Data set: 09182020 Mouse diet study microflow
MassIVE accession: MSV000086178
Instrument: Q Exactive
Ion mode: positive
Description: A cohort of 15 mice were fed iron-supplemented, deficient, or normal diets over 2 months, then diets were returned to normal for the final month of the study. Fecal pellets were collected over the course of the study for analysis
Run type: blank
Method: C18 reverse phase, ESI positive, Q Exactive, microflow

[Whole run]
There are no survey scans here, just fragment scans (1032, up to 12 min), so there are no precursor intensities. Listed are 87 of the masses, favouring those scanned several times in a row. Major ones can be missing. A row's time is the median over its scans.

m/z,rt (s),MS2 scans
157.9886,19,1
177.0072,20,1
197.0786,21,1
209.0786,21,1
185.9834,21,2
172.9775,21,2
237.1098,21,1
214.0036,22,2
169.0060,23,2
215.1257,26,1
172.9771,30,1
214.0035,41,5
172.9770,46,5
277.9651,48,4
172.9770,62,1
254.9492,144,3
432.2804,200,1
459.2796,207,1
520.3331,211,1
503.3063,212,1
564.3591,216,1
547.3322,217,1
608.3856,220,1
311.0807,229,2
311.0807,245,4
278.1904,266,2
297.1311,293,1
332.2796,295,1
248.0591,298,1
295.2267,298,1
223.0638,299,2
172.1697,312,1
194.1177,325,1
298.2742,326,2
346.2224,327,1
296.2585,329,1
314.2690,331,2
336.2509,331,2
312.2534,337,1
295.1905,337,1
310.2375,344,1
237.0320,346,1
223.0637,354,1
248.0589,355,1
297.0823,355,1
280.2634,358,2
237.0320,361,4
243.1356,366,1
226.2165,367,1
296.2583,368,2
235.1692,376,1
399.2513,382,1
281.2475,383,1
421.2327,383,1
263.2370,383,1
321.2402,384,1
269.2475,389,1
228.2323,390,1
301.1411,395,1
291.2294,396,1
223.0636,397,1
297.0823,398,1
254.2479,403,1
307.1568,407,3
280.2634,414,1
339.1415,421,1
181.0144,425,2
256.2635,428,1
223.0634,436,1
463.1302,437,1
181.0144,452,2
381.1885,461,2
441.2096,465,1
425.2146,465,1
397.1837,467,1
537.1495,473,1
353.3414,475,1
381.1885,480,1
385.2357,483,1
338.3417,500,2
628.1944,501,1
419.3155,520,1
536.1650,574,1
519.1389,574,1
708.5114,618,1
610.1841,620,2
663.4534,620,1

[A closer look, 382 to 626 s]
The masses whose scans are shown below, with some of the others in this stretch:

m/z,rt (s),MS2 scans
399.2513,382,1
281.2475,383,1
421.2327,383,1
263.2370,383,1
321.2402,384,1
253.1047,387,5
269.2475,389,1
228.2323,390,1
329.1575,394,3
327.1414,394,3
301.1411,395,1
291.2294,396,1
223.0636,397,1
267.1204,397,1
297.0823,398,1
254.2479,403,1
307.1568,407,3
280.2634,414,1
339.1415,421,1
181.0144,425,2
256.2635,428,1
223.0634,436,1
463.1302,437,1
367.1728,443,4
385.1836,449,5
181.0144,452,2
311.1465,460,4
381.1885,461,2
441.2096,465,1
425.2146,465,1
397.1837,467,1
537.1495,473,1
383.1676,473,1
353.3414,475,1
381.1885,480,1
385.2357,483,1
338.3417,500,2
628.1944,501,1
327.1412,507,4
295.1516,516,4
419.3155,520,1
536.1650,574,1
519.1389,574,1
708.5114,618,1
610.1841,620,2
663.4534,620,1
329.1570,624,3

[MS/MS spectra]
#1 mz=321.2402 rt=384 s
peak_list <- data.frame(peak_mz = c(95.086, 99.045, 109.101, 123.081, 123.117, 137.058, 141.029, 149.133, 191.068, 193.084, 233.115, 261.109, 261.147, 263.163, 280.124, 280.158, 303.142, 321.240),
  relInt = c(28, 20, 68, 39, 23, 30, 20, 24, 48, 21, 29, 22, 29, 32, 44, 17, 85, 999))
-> Ion formula C18H34NaO3+; adduct and structure open. This ion alone may not settle the call.

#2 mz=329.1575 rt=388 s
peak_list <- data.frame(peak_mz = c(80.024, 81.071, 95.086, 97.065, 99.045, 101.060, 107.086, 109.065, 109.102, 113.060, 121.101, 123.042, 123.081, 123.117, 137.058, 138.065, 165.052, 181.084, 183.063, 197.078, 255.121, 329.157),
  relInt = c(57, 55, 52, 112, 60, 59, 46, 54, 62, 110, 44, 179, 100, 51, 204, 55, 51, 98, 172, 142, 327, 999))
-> Ion C14H26NaO7+, likely [M+Na]+ of C14H26O7; structure open.
Assigned peaks:
81.071 = C6H9+
95.086 = C7H11+
97.065 = C6H9O+
99.045 = C5H7O2+
101.060 = C5H9O2+
107.086 = C8H11+
109.065 = C7H9O+
109.102 = C8H13+
113.060 = C6H9O2+
121.101 = C9H13+
123.117 = C9H15+
137.058 = C6H10NaO2+ (loss of C8H16O5)
165.052 = C7H10NaO3+ (loss of C7H16O4)
181.084 = C8H14NaO3+ (loss of C6H12O4)
183.063 = C7H12NaO4+ (loss of C7H14O3)
255.121 = C11H20NaO5+ (loss of C3H6O2)
329.157 = C14H26NaO7+ precursor

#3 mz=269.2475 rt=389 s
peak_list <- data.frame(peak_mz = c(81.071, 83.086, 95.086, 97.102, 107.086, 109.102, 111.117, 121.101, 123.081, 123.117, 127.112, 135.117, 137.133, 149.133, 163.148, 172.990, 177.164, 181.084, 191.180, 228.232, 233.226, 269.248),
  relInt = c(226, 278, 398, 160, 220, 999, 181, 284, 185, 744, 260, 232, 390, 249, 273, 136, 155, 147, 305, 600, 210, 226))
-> Ion C17H33O2+, likely [M+H]+ of C17H32O2; structure open.
Assigned peaks:
81.071 = C6H9+ (loss of C11H24O2)
83.086 = C6H11+ (loss of C11H22O2)
95.086 = C7H11+ (loss of C10H22O2)
97.102 = C7H13+ (loss of C10H20O2)
107.086 = C8H11+
109.102 = C8H13+ (loss of C9H20O2)
111.117 = C8H15+ (loss of C9H18O2)
121.101 = C9H13+
123.117 = C9H15+ (loss of C8H18O2)
127.112 = C8H15O+ (loss of C9H18O)
135.117 = C10H15+
137.133 = C10H17+ (loss of C7H16O2)
191.180 = C14H23+
233.226 = C17H29+ (loss of 2 H2O)
269.248 = C17H33O2+ precursor

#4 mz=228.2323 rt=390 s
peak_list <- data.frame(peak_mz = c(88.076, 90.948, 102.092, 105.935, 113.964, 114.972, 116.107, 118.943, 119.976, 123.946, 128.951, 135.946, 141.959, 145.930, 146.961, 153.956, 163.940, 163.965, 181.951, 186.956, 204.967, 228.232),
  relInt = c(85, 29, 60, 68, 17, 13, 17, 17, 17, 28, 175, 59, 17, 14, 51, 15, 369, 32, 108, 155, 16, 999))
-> Best ion formula, uncertain: C14H30NO+.

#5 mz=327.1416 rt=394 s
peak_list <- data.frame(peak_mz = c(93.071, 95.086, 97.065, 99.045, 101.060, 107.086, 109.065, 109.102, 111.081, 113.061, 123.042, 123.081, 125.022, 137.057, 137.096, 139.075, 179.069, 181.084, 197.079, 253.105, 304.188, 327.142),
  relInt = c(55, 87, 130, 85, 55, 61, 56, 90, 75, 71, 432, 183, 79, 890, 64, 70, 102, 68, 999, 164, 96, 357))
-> Ion C14H24NaO7+, likely [M+Na]+ of C14H24O7; structure open.
Assigned peaks:
93.071 = C7H9+
95.086 = C7H11+
97.065 = C6H9O+
99.045 = C5H7O2+
101.060 = C5H9O2+
107.086 = C8H11+
109.065 = C7H9O+
109.102 = C8H13+
111.081 = C7H11O+
113.061 = C6H9O2+
125.022 = C4H6NaO3+
137.057 = C6H10NaO2+ (loss of C8H14O5)
137.096 = C9H13O+ (loss of C5H11NaO6)
139.075 = C8H11O2+ (loss of C6H13NaO5)
179.069 = C8H12NaO3+ (loss of C6H12O4)
181.084 = C8H14NaO3+ (loss of C6H10O4)
197.079 = C8H14NaO4+ (loss of C6H10O3)
253.105 = C11H18NaO5+ (loss of C3H6O2)
327.142 = C14H24NaO7+ precursor

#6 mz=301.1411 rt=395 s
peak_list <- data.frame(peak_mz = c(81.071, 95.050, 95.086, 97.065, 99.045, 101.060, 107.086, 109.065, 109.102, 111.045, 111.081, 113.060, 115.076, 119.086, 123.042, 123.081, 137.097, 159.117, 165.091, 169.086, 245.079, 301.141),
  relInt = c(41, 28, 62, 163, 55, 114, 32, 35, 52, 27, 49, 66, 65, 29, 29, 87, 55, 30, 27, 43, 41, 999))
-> Best ion formula, uncertain: C16H22NaO4+.
Assigned peaks:
81.071 = C6H9+
95.050 = C6H7O+
95.086 = C7H11+
97.065 = C6H9O+
99.045 = C5H7O2+
101.060 = C5H9O2+
107.086 = C8H11+ (loss of C8H11NaO4)
109.065 = C7H9O+ (loss of C9H13NaO3)
109.102 = C8H13+ (loss of C8H9NaO4)
111.045 = C6H7O2+ (loss of C10H15NaO2)
111.081 = C7H11O+ (loss of C9H11NaO3)
113.060 = C6H9O2+ (loss of C10H13NaO2)
115.076 = C6H11O2+ (loss of C10H11NaO2)
119.086 = C9H11+ (loss of C7H11NaO4)
137.097 = C9H13O+ (loss of C7H9NaO3)
159.117 = C12H15+ (loss of C4H7NaO4)
165.091 = C10H13O2+ (loss of C6H9NaO2)
169.086 = C9H13O3+ (loss of C7H9NaO)
245.079 = C12H14NaO4+ (loss of C4H8)
301.141 = C16H22NaO4+ precursor

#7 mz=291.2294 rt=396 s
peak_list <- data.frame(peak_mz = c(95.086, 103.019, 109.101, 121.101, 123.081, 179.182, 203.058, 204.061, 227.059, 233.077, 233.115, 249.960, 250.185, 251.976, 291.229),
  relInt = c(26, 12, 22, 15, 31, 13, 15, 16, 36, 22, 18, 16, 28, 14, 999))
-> Ion formula C17H32NaO2+; adduct and structure open. This ion alone may not settle the call.

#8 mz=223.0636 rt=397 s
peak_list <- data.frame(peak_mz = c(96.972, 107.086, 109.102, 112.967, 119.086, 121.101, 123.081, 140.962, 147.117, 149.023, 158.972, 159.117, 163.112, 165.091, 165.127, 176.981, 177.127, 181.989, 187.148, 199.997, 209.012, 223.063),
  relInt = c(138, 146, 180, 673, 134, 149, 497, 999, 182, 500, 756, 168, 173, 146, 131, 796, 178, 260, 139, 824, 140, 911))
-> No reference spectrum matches. Formula: undetermined. By mass alone: 119.086 C9H11+, 107.086 C8H11+.

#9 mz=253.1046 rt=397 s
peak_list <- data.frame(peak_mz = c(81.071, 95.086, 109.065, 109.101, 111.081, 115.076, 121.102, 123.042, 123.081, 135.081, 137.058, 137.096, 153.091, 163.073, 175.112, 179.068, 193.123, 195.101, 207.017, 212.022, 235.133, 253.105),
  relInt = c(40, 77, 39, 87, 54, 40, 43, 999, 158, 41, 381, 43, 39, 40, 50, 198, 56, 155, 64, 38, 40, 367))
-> Best ion formula, uncertain: C11H18NaO5+.
Assigned peaks:
95.086 = C7H11+ (loss of C4H7NaO5)
109.101 = C8H13+ (loss of C3H5NaO5)
111.081 = C7H11O+ (loss of C4H7NaO4)
121.102 = C9H13+ (loss of C2H5NaO5)
135.081 = C9H11O+
137.058 = C6H10NaO2+ (loss of C5H8O3)
137.096 = C9H13O+ (loss of C2H5NaO4)
179.068 = C8H12NaO3+ (loss of C3H6O2)
195.101 = C9H16NaO3+ (loss of C2H2O2)
253.105 = C11H18NaO5+ precursor

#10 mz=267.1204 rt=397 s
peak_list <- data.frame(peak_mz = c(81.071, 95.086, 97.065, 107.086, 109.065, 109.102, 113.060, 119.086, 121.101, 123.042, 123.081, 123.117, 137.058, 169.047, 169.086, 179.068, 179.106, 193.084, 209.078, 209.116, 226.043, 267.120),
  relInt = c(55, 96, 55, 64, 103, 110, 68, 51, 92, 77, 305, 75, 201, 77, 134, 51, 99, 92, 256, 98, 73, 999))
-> Ion C12H20NaO5+, likely [M+Na]+ of C12H20O5; structure open.
Assigned peaks:
81.071 = C6H9+ (loss of C6H11NaO5)
95.086 = C7H11+ (loss of C5H9NaO5)
97.065 = C6H9O+ (loss of C6H11NaO4)
107.086 = C8H11+ (loss of C4H9NaO5)
109.065 = C7H9O+ (loss of C5H11NaO4)
109.102 = C8H13+ (loss of C4H7NaO5)
113.060 = C6H9O2+ (loss of C6H11NaO3)
119.086 = C9H11+
121.101 = C9H13+ (loss of C3H7NaO5)
123.117 = C9H15+ (loss of C3H5NaO5)
137.058 = C6H10NaO2+ (loss of C6H10O3)
169.047 = C6H10NaO4+ (loss of C6H10O)
169.086 = C9H13O3+ (loss of C3H7NaO2)
179.068 = C8H12NaO3+ (loss of C4H8O2)
179.106 = C9H16NaO2+ (loss of C3H4O3)
193.084 = C9H14NaO3+ (loss of C3H6O2)
209.078 = C9H14NaO4+ (loss of C3H6O)
209.116 = C10H18NaO3+ (loss of C2H2O2)
267.120 = C12H20NaO5+ precursor

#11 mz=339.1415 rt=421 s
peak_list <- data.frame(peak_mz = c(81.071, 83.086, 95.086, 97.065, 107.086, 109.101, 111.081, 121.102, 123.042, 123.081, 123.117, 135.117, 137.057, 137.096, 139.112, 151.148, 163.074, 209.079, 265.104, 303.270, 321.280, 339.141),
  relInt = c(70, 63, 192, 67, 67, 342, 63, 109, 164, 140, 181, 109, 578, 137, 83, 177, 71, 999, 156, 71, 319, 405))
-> Ion C15H24NaO7+, likely [M+Na]+ of C15H24O7; structure open.
Assigned peaks:
81.071 = C6H9+
83.086 = C6H11+
95.086 = C7H11+
97.065 = C6H9O+
107.086 = C8H11+
109.101 = C8H13+
111.081 = C7H11O+
121.102 = C9H13+
123.117 = C9H15+
135.117 = C10H15+
137.057 = C6H10NaO2+
137.096 = C9H13O+
139.112 = C9H15O+
151.148 = C11H19+ (loss of C4H5NaO7)
163.074 = C8H12NaO2+ (loss of C7H12O5)
209.079 = C9H14NaO4+ (loss of C6H10O3)
339.141 = C15H24NaO7+ precursor

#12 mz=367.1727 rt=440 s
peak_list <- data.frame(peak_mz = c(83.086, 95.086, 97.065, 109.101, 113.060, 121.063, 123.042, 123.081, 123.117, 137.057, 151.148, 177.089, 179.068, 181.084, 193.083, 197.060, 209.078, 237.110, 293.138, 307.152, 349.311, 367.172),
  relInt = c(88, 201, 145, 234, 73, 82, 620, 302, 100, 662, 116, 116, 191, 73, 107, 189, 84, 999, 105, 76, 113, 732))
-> Best ion formula, uncertain: C17H28NaO7+.
Assigned peaks:
83.086 = C6H11+
95.086 = C7H11+
97.065 = C6H9O+
109.101 = C8H13+
113.060 = C6H9O2+
121.063 = C6H10NaO+
123.117 = C9H15+
137.057 = C6H10NaO2+
151.148 = C11H19+
177.089 = C9H14NaO2+ (loss of C8H14O5)
179.068 = C8H12NaO3+ (loss of C9H16O4)
181.084 = C8H14NaO3+ (loss of C9H14O4)
197.060 = C13H9O2+
209.078 = C9H14NaO4+ (loss of C8H14O3)
237.110 = C11H18NaO4+ (loss of C6H10O3)
293.138 = C14H22NaO5+ (loss of C3H6O2)
307.152 = C15H24NaO5+ (loss of C2H4O2)
367.172 = C17H28NaO7+ precursor

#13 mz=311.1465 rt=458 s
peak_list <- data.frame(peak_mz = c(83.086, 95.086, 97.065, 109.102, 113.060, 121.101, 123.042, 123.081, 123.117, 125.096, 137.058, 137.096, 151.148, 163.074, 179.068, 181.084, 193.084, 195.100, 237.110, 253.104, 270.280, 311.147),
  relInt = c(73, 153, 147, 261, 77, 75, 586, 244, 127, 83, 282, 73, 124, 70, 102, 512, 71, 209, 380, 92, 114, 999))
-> Ion C14H24NaO6+, likely [M+Na]+ of C14H24O6; structure open.
Assigned peaks:
83.086 = C6H11+
95.086 = C7H11+
97.065 = C6H9O+
109.102 = C8H13+
113.060 = C6H9O2+ (loss of C8H15NaO4)
121.101 = C9H13+ (loss of C5H11NaO6)
123.117 = C9H15+ (loss of C5H9NaO6)
125.096 = C8H13O+ (loss of C6H11NaO5)
137.058 = C6H10NaO2+ (loss of C8H14O4)
137.096 = C9H13O+ (loss of C5H11NaO5)
151.148 = C11H19+ (loss of C3H5NaO6)
163.074 = C8H12NaO2+ (loss of C6H12O4)
179.068 = C8H12NaO3+ (loss of C6H12O3)
181.084 = C8H14NaO3+ (loss of C6H10O3)
193.084 = C9H14NaO3+ (loss of C5H10O3)
195.100 = C9H16NaO3+ (loss of C5H8O3)
237.110 = C11H18NaO4+ (loss of C3H6O2)
311.147 = C14H24NaO6+ precursor

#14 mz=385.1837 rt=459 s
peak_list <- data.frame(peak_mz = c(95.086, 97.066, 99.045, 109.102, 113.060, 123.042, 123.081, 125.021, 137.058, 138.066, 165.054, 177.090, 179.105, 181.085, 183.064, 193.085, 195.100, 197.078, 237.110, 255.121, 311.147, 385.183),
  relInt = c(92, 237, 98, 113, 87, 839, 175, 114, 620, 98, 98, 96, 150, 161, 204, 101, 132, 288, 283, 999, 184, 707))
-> Best ion formula, uncertain: C17H30NaO8+.
Assigned peaks:
95.086 = C7H11+
97.066 = C6H9O+
99.045 = C5H7O2+
109.102 = C8H13+
113.060 = C6H9O2+
125.021 = C4H6NaO3+
137.058 = C6H10NaO2+
165.054 = C7H10NaO3+
177.090 = C9H14NaO2+
179.105 = C9H16NaO2+
181.085 = C8H14NaO3+
183.064 = C7H12NaO4+
195.100 = C9H16NaO3+ (loss of C8H14O5)
197.078 = C8H14NaO4+ (loss of C9H16O4)
237.110 = C11H18NaO4+ (loss of C6H12O4)
255.121 = C11H20NaO5+ (loss of C6H10O3)
311.147 = C14H24NaO6+ (loss of C3H6O2)
385.183 = C17H30NaO8+ precursor

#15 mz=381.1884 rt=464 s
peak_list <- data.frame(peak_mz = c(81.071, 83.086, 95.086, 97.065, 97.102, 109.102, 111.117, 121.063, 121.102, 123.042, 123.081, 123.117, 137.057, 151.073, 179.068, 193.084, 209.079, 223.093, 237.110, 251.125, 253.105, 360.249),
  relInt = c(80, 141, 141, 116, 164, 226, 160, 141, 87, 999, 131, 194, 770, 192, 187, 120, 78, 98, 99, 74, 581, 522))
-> Ion C18H30NaO7+, likely [M+Na]+ of C18H30O7; structure open.
Assigned peaks:
81.071 = C6H9+
83.086 = C6H11+
95.086 = C7H11+
97.065 = C6H9O+
97.102 = C7H13+
109.102 = C8H13+
111.117 = C8H15+
121.063 = C6H10NaO+
121.102 = C9H13+
123.117 = C9H15+
137.057 = C6H10NaO2+
151.073 = C7H12NaO2+
179.068 = C8H12NaO3+
193.084 = C9H14NaO3+ (loss of C9H16O4)
209.079 = C9H14NaO4+ (loss of C9H16O3)
237.110 = C11H18NaO4+ (loss of C7H12O3)
253.105 = C11H18NaO5+ (loss of C7H12O2)

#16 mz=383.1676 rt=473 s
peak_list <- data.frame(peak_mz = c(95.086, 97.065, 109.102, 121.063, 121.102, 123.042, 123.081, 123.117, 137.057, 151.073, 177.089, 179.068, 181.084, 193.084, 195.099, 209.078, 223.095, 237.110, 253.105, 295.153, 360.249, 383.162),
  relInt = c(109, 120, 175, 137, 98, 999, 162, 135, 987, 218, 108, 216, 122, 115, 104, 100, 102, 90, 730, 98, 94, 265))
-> Best ion formula, uncertain: C17H28NaO8+.
Assigned peaks:
95.086 = C7H11+
97.065 = C6H9O+
109.102 = C8H13+
121.063 = C6H10NaO+
121.102 = C9H13+
123.117 = C9H15+
137.057 = C6H10NaO2+
151.073 = C7H12NaO2+
177.089 = C9H14NaO2+
179.068 = C8H12NaO3+
181.084 = C8H14NaO3+
193.084 = C9H14NaO3+ (loss of C8H14O5)
195.099 = C9H16NaO3+ (loss of C8H12O5)
209.078 = C9H14NaO4+ (loss of C8H14O4)
223.095 = C10H16NaO4+ (loss of C7H12O4)
237.110 = C11H18NaO4+ (loss of C6H10O4)
253.105 = C11H18NaO5+ (loss of C6H10O3)
295.153 = C14H24NaO5+ (loss of C3H4O3)

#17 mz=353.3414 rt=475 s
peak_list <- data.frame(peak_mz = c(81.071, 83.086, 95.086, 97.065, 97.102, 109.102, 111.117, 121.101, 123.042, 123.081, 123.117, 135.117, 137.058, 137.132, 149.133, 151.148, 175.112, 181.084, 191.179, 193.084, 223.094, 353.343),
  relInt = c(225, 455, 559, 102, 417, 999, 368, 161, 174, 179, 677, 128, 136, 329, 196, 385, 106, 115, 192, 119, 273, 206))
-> Ion C23H45O2+, likely [M+H]+ of C23H44O2; structure open.
Assigned peaks:
81.071 = C6H9+
83.086 = C6H11+
95.086 = C7H11+
97.065 = C6H9O+
97.102 = C7H13+
109.102 = C8H13+
111.117 = C8H15+
121.101 = C9H13+
123.117 = C9H15+
135.117 = C10H15+
137.132 = C10H17+
149.133 = C11H17+
151.148 = C11H19+
191.179 = C14H23+
353.343 = C23H45O2+ precursor

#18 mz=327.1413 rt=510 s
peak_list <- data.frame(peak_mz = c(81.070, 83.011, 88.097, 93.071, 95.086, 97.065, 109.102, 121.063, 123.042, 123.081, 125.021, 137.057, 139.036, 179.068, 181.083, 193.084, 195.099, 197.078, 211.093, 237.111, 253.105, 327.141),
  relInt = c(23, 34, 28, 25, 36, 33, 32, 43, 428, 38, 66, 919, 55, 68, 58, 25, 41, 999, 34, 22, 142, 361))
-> Ion C14H24NaO7+, likely [M+Na]+ of C14H24O7; structure open.
Assigned peaks:
121.063 = C6H10NaO+
125.021 = C4H6NaO3+
137.057 = C6H10NaO2+ (loss of C8H14O5)
139.036 = C5H8NaO3+ (loss of C9H16O4)
179.068 = C8H12NaO3+ (loss of C6H12O4)
181.083 = C8H14NaO3+ (loss of C6H10O4)
197.078 = C8H14NaO4+ (loss of C6H10O3)
253.105 = C11H18NaO5+ (loss of C3H6O2)
327.141 = C14H24NaO7+ precursor

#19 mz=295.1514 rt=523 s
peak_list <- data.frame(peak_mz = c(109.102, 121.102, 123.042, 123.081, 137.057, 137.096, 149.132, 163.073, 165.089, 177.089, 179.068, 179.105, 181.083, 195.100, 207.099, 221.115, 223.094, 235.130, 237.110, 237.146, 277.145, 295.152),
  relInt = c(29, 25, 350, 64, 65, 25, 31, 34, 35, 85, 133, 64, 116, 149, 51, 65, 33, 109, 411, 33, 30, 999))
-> Ion C14H24NaO5+, likely [M+Na]+ of C14H24O5; structure open.
Assigned peaks:
109.102 = C8H13+ (loss of C6H11NaO5)
121.102 = C9H13+ (loss of C5H11NaO5)
137.057 = C6H10NaO2+ (loss of C8H14O3)
137.096 = C9H13O+ (loss of C5H11NaO4)
149.132 = C11H17+ (loss of C3H7NaO5)
163.073 = C8H12NaO2+ (loss of C6H12O3)
165.089 = C8H14NaO2+ (loss of C6H10O3)
177.089 = C9H14NaO2+ (loss of C5H10O3)
179.068 = C8H12NaO3+ (loss of C6H12O2)
179.105 = C9H16NaO2+ (loss of C5H8O3)
181.083 = C8H14NaO3+ (loss of C6H10O2)
195.100 = C9H16NaO3+ (loss of C5H8O2)
207.099 = C10H16NaO3+ (loss of C4H8O2)
221.115 = C11H18NaO3+ (loss of C3H6O2)
235.130 = C12H20NaO3+ (loss of C2H4O2)
237.110 = C11H18NaO4+ (loss of C3H6O)
295.152 = C14H24NaO5+ precursor

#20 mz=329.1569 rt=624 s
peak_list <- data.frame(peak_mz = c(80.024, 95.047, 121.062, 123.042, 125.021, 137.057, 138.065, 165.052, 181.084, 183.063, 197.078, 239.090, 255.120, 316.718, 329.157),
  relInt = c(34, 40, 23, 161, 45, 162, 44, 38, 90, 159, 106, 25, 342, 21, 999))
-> Ion C14H26NaO7+, likely [M+Na]+ of C14H26O7; structure open.
Assigned peaks:
95.047 = C4H8NaO+
121.062 = C6H10NaO+
125.021 = C4H6NaO3+
137.057 = C6H10NaO2+ (loss of C8H16O5)
165.052 = C7H10NaO3+ (loss of C7H16O4)
181.084 = C8H14NaO3+ (loss of C6H12O4)
183.063 = C7H12NaO4+ (loss of C7H14O3)
197.078 = C8H14NaO4+ (loss of C6H12O3)
239.090 = C10H16NaO5+ (loss of C4H10O2)
255.120 = C11H20NaO5+ (loss of C3H6O2)
329.157 = C14H26NaO7+ precursor

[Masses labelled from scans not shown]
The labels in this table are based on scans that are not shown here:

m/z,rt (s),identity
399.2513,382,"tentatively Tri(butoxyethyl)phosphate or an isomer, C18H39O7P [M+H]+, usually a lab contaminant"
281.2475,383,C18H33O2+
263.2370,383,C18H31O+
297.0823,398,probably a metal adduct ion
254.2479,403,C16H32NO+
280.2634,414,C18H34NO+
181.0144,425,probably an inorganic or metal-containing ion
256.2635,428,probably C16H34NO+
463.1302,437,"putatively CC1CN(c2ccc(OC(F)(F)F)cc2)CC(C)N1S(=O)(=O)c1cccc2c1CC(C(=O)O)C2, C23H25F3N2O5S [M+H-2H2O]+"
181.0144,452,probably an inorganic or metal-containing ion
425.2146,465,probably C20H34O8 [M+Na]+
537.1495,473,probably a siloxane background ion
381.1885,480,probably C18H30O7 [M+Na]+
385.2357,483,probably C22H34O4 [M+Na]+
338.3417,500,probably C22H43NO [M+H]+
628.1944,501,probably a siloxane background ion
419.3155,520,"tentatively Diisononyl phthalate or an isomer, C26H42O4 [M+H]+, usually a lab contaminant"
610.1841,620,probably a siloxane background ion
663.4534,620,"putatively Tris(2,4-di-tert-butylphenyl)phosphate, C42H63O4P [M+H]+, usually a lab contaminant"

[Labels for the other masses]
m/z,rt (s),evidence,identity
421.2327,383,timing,"probably [M+Na]+ of the molecule that gives 399.2513 (tentatively Tri(butoxyethyl)phosphate or an isomer), usually a lab contaminant"
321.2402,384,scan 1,probably C18H34NaO3+
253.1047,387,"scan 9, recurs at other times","tentatively C11H18NaO5+ (perhaps background, or a peak's tail)"
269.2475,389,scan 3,probably C17H32O2 [M+H]+
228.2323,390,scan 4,tentatively C14H30NO+
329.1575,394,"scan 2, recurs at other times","probably C14H26O7 [M+Na]+ (perhaps background, or a peak's tail)"
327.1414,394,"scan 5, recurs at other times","probably C14H24O7 [M+Na]+ (perhaps background, or a peak's tail)"
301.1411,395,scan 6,tentatively C16H22NaO4+
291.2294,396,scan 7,probably C17H32NaO2+
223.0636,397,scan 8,unlabelled
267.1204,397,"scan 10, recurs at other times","probably C12H20O5 [M+Na]+ (perhaps background, or a peak's tail)"
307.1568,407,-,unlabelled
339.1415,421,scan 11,probably C15H24O7 [M+Na]+
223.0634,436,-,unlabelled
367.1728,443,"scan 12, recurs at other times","tentatively C17H28NaO7+ (perhaps background, or a peak's tail)"
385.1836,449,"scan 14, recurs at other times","tentatively C17H30NaO8+ (perhaps background, or a peak's tail)"
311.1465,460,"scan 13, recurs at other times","probably C14H24O6 [M+Na]+ (perhaps background, or a peak's tail)"
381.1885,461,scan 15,probably C18H30O7 [M+Na]+
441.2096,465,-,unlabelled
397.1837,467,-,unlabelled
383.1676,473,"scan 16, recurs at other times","tentatively C17H28NaO8+ (perhaps background, or a peak's tail)"
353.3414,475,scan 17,probably C23H44O2 [M+H]+
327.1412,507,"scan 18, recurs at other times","probably C14H24O7 [M+Na]+ (perhaps background, or a peak's tail)"
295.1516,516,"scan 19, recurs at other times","probably C14H24O5 [M+Na]+ (perhaps background, or a peak's tail)"
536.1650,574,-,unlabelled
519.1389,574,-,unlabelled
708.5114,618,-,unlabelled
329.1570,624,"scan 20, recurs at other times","probably C14H26O7 [M+Na]+ (perhaps background, or a peak's tail)"

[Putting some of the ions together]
- At 382 s, 2 masses probably come from one molecule, tentatively Tri(butoxyethyl)phosphate or an isomer (C18H39O7P), usually a lab contaminant: 399.2513 [M+H]+ and 421.2327 [M+Na]+.